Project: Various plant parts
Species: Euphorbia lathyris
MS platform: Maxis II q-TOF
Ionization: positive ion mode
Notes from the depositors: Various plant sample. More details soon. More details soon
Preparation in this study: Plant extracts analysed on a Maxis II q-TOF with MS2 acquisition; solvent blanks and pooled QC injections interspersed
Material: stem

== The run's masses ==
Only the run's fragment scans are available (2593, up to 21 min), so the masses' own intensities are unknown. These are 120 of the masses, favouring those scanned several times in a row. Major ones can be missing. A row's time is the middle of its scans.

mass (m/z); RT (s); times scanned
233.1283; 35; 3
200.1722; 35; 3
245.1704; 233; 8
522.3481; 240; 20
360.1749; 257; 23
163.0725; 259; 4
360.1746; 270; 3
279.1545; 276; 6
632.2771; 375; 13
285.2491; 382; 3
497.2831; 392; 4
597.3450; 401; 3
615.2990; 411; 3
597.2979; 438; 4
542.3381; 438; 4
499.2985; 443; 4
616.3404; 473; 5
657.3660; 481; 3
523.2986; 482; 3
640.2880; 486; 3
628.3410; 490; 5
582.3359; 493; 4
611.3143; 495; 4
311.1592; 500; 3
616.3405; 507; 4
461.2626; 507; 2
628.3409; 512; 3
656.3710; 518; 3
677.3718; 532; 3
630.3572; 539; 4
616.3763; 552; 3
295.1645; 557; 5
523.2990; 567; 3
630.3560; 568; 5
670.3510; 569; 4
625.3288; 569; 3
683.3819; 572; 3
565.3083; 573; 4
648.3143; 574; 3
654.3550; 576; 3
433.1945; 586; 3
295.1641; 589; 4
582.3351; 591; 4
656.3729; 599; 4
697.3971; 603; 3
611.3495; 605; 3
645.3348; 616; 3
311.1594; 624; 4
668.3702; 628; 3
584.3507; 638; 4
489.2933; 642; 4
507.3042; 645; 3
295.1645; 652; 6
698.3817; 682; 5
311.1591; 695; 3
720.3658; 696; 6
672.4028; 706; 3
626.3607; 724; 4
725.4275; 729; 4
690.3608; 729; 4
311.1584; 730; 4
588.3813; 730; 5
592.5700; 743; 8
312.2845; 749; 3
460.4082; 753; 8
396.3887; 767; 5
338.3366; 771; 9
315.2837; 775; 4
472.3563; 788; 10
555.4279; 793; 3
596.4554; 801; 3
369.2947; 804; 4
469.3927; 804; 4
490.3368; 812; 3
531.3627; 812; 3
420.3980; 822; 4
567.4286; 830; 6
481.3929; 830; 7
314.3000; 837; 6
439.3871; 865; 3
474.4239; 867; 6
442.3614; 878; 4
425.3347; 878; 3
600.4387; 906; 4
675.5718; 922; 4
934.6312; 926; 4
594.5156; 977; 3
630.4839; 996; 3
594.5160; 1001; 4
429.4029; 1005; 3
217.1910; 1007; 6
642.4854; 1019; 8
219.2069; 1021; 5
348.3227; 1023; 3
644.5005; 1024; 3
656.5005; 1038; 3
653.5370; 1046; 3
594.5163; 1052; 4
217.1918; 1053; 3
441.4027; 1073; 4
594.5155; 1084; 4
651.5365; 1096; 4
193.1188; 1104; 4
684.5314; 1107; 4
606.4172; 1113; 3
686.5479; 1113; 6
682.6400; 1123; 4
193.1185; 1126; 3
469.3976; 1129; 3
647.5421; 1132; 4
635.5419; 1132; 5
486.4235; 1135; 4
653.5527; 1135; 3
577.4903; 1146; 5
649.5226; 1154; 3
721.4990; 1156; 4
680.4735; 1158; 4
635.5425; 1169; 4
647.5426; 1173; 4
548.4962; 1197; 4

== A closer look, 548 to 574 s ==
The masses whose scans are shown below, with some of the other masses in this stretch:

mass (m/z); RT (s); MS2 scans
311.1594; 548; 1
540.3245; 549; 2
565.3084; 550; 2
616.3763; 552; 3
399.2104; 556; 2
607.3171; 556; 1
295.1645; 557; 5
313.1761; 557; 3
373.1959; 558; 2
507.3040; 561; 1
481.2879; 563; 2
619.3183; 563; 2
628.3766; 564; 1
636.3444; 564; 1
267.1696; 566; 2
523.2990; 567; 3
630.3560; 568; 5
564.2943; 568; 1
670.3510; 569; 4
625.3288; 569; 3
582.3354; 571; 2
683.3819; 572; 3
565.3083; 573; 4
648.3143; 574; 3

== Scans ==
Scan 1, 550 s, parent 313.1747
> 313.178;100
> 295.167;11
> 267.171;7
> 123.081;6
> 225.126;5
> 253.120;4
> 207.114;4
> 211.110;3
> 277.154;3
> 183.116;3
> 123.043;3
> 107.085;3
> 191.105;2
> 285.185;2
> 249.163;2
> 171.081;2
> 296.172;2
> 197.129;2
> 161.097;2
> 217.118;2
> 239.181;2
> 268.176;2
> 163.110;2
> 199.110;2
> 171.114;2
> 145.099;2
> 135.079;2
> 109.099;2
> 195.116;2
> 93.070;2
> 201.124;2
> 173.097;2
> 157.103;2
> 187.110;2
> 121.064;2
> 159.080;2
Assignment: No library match. Candidate ion formulas, none certain: C15H25N2O5+ 0.80. If right, neutral C15H24N2O5, [M+H]+. Mass differences fit 2 H2O to 277.154, CH2O2 to 267.171. Low-mass fragments fit 93.070 C7H9+.

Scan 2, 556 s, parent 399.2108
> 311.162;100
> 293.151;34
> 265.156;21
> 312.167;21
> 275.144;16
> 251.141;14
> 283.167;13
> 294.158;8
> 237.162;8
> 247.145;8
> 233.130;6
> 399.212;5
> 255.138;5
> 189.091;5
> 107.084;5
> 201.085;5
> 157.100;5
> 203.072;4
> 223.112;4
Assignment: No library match. Candidate ion formulas, none certain: C19H31N2O7+ 0.10.

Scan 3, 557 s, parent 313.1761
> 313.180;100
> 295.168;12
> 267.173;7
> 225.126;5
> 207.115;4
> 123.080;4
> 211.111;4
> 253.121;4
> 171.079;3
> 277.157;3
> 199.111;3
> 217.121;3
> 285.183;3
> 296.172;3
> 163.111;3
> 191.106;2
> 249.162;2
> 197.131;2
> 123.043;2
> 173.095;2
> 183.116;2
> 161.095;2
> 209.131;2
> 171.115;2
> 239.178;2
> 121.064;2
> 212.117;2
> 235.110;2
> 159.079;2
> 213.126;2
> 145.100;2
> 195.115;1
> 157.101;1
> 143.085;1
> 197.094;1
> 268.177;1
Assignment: Tentative composition C20H25O3+. A better scan would help confirm this. Estimated probability 0.87.

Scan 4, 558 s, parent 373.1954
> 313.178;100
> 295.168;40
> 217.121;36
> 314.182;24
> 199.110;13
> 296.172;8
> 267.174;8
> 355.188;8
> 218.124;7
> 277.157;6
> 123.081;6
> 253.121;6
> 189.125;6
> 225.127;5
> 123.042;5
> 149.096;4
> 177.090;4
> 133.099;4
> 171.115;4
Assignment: Assigned product ions: 313.178 C20H25O3+, 295.168 C20H23O2+, 217.121 C14H17O2+. Tentative composition C22H29O5+. Estimated probability 0.55.

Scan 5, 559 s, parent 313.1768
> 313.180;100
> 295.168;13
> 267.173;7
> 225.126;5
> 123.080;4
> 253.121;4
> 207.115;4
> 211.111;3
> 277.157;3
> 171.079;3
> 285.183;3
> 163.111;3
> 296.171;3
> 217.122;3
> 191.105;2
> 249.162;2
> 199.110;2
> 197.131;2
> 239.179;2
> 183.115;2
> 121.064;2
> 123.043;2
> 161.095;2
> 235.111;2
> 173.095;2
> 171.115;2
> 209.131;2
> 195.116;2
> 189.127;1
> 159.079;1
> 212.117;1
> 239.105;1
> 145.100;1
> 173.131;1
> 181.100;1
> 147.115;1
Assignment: Ion formula C20H25O3+; adduct and structure open. A better scan would help confirm this. Estimated probability 0.92.

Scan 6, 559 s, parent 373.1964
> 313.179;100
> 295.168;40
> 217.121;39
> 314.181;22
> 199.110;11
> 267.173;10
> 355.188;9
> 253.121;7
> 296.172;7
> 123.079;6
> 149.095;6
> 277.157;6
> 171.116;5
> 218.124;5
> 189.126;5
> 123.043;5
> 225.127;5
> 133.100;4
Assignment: Assigned product ions: 355.188 C22H27O4+, 313.179 C20H25O3+, 295.168 C20H23O2+, 267.173 C19H23O+, 217.121 C14H17O2+, 199.110 C14H15O+. Tentative composition C22H29O5+. Estimated probability 0.55.

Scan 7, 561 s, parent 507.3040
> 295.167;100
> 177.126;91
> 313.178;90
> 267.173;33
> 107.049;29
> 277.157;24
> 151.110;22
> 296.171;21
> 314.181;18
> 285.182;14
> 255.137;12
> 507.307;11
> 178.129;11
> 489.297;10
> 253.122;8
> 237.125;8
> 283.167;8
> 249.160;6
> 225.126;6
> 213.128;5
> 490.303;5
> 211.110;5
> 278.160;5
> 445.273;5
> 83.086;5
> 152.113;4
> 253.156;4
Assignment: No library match. Candidate ion formulas, none certain: C27H43N2O7+ 0.21.

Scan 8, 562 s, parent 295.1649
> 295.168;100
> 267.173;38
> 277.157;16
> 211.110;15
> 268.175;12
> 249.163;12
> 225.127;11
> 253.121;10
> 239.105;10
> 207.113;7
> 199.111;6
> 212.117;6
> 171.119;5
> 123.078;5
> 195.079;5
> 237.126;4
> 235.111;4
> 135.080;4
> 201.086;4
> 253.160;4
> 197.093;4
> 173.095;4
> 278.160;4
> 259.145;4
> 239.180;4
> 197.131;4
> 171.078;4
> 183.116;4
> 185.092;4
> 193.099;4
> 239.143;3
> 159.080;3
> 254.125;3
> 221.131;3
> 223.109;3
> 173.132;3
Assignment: Peaks explained: 277.157 C20H21O+, 267.173 C19H23O+, 253.121 C17H17O2+, 249.163 C19H21+, 225.127 C16H17O+, 211.110 C15H15O+. Tentative composition C20H23O2+. Estimated probability 0.73.

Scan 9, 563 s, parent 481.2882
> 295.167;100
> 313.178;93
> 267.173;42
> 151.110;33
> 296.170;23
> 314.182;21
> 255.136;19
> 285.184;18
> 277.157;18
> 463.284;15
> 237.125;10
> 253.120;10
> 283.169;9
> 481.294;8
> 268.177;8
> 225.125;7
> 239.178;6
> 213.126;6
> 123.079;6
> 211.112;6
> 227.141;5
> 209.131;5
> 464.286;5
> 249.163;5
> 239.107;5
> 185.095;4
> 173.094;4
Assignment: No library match. Candidate ion formulas, none certain: C23H46O8P+ 0.08.

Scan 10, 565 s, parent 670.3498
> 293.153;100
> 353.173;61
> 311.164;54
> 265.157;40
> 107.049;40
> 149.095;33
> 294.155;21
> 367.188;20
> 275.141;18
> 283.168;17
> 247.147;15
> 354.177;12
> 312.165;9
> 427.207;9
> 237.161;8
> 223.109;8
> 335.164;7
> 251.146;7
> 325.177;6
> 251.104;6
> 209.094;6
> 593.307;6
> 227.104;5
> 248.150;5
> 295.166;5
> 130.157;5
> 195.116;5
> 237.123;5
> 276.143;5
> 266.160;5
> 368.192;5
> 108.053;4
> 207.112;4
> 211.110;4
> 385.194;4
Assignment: Fragment formulas: 353.173 C22H25O4+, 311.164 C20H23O3+, 293.153 C20H21O2+. Ion C37H52NO10+, likely [M+NH4]+ of C37H48O10; structure open. Estimated probability 0.98. Class: Prenol lipids.

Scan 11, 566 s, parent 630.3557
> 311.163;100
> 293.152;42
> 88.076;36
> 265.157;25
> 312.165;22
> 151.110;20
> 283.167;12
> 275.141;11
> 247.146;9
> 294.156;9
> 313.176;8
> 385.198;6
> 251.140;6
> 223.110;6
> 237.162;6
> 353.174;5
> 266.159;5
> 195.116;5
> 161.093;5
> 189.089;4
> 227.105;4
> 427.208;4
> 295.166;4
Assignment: Assigned product ions: 311.163 C20H23O3+, 293.152 C20H21O2+, 283.167 C19H23O2+, 275.141 C20H19O+, 265.157 C19H21O+, 151.110 C10H15O+. Ion formula C35H52NO9+; adduct and structure open. Estimated probability 1.00. Class: Prenol lipids.

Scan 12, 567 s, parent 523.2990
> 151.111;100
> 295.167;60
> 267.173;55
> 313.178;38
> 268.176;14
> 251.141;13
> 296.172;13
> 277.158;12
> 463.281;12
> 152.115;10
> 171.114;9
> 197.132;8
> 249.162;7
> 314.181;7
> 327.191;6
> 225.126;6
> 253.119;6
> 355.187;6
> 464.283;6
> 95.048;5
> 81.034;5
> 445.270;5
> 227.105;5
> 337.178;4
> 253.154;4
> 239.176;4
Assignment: Tentative composition C32H43O6+. Another ion of the same compound would help confirm this. Estimated probability 0.52.

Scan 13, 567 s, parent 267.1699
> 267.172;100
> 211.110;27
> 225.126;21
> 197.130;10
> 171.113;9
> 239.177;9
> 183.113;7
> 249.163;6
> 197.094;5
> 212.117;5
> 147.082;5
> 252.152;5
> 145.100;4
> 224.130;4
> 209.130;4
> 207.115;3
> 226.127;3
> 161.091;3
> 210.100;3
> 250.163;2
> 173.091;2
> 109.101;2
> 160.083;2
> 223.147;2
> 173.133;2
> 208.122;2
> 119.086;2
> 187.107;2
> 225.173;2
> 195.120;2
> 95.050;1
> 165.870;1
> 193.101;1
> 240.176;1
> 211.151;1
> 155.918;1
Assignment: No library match. Candidate ion formulas, none certain: C12H28O4P+ 0.09.

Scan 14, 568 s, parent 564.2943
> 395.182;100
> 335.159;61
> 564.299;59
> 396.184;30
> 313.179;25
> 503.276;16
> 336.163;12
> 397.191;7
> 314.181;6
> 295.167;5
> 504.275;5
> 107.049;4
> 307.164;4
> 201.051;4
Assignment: Tentative composition C31H43NNaO7+. Another ion of the same compound would help confirm this. Estimated probability 0.58.

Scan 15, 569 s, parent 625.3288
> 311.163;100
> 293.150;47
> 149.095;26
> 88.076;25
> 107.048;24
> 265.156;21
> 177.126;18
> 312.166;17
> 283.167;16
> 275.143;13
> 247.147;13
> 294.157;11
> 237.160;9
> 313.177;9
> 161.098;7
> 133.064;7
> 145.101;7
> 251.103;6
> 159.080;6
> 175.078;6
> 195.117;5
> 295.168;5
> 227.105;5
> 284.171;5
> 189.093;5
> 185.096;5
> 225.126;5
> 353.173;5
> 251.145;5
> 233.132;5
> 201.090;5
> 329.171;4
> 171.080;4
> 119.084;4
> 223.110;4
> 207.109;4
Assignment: Ion C36H49O9+, likely [M+H]+ of C36H48O9; structure open. A better scan would help confirm this. Estimated probability 0.72.

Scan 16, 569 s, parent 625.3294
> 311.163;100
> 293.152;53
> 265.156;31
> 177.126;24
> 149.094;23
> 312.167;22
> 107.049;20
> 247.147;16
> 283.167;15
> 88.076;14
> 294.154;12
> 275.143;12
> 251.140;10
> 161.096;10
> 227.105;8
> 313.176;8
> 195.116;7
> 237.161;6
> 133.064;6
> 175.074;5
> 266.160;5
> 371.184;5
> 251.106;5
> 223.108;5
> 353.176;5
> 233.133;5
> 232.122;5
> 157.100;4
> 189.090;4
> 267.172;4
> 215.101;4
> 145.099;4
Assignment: Peaks explained: 311.163 C20H23O3+, 293.152 C20H21O2+, 265.156 C19H21O+, 177.126 C12H17O+, 149.094 C10H13O+, 107.049 C7H7O+. Ion C36H49O9+, likely [M+H]+ of C36H48O9; structure open. Estimated probability 0.76.

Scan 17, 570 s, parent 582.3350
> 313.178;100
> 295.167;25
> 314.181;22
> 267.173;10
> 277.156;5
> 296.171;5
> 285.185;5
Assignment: Ion C34H48NO7+, likely [M+NH4]+ of C34H44O7; structure open. A better scan would help confirm this. Estimated probability 0.74.

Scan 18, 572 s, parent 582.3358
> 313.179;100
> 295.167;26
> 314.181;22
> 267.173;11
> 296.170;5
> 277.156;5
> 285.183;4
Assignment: Ion C34H48NO7+, likely [M+NH4]+ of C34H44O7; structure open. A better scan would help confirm this. Estimated probability 0.70.

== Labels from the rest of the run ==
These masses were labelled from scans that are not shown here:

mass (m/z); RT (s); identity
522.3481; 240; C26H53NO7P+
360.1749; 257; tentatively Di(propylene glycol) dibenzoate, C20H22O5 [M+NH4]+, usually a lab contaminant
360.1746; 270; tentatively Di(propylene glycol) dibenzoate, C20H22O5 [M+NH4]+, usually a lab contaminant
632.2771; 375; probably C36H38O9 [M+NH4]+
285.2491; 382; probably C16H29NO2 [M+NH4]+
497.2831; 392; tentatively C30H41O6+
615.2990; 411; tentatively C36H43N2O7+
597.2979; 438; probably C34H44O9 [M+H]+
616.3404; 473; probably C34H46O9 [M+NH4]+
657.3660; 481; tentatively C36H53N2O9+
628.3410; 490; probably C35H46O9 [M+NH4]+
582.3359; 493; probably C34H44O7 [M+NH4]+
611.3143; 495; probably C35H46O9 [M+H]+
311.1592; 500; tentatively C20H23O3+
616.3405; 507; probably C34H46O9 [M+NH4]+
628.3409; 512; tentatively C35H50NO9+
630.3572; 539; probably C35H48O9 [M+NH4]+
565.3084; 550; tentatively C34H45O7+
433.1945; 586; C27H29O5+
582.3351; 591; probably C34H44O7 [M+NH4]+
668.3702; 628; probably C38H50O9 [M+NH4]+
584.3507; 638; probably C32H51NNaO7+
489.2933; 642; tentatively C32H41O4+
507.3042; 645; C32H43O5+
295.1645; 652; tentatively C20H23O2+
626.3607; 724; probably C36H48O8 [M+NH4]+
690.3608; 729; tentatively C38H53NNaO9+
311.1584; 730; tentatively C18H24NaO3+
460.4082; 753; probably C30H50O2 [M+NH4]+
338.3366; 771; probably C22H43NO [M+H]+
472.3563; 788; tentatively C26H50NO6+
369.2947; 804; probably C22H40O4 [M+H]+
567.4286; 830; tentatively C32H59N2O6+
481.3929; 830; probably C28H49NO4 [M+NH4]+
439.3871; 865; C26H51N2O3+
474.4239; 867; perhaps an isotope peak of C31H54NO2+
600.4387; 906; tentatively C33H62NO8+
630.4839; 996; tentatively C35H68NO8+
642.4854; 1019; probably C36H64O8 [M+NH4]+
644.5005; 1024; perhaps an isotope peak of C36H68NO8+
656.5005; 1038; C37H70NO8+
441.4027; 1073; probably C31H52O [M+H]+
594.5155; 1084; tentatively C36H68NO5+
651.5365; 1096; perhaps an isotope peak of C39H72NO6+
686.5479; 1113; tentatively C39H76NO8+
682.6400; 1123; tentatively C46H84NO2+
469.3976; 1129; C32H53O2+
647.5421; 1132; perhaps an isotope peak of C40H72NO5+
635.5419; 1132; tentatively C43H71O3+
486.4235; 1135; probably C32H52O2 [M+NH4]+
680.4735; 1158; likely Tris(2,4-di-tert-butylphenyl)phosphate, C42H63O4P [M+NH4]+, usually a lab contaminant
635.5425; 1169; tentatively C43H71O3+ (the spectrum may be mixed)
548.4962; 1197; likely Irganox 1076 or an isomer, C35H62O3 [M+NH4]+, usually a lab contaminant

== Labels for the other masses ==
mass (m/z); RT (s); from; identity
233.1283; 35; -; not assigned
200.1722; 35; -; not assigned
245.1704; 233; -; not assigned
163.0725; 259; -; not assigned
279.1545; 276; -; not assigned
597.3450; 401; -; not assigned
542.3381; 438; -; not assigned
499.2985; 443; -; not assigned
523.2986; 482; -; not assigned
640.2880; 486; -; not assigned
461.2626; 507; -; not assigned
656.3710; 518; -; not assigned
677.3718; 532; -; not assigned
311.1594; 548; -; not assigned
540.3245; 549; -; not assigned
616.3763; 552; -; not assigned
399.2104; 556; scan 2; not assigned
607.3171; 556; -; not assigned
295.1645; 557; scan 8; tentatively C20H23O2+
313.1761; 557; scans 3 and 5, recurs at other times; tentatively C20H25O3+ (perhaps background, or a peak's tail)
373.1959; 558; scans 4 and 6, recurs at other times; tentatively C22H29O5+ (perhaps background, or a peak's tail)
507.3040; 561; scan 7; not assigned
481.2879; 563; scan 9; not assigned
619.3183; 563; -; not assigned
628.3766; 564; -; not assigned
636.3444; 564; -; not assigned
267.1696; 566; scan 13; not assigned
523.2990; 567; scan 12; tentatively C32H43O6+
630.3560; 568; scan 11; C35H52NO9+
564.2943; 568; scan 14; tentatively C31H43NNaO7+
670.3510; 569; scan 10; probably C37H48O10 [M+NH4]+
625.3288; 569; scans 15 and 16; probably C36H48O9 [M+H]+
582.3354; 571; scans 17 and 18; probably C34H44O7 [M+NH4]+
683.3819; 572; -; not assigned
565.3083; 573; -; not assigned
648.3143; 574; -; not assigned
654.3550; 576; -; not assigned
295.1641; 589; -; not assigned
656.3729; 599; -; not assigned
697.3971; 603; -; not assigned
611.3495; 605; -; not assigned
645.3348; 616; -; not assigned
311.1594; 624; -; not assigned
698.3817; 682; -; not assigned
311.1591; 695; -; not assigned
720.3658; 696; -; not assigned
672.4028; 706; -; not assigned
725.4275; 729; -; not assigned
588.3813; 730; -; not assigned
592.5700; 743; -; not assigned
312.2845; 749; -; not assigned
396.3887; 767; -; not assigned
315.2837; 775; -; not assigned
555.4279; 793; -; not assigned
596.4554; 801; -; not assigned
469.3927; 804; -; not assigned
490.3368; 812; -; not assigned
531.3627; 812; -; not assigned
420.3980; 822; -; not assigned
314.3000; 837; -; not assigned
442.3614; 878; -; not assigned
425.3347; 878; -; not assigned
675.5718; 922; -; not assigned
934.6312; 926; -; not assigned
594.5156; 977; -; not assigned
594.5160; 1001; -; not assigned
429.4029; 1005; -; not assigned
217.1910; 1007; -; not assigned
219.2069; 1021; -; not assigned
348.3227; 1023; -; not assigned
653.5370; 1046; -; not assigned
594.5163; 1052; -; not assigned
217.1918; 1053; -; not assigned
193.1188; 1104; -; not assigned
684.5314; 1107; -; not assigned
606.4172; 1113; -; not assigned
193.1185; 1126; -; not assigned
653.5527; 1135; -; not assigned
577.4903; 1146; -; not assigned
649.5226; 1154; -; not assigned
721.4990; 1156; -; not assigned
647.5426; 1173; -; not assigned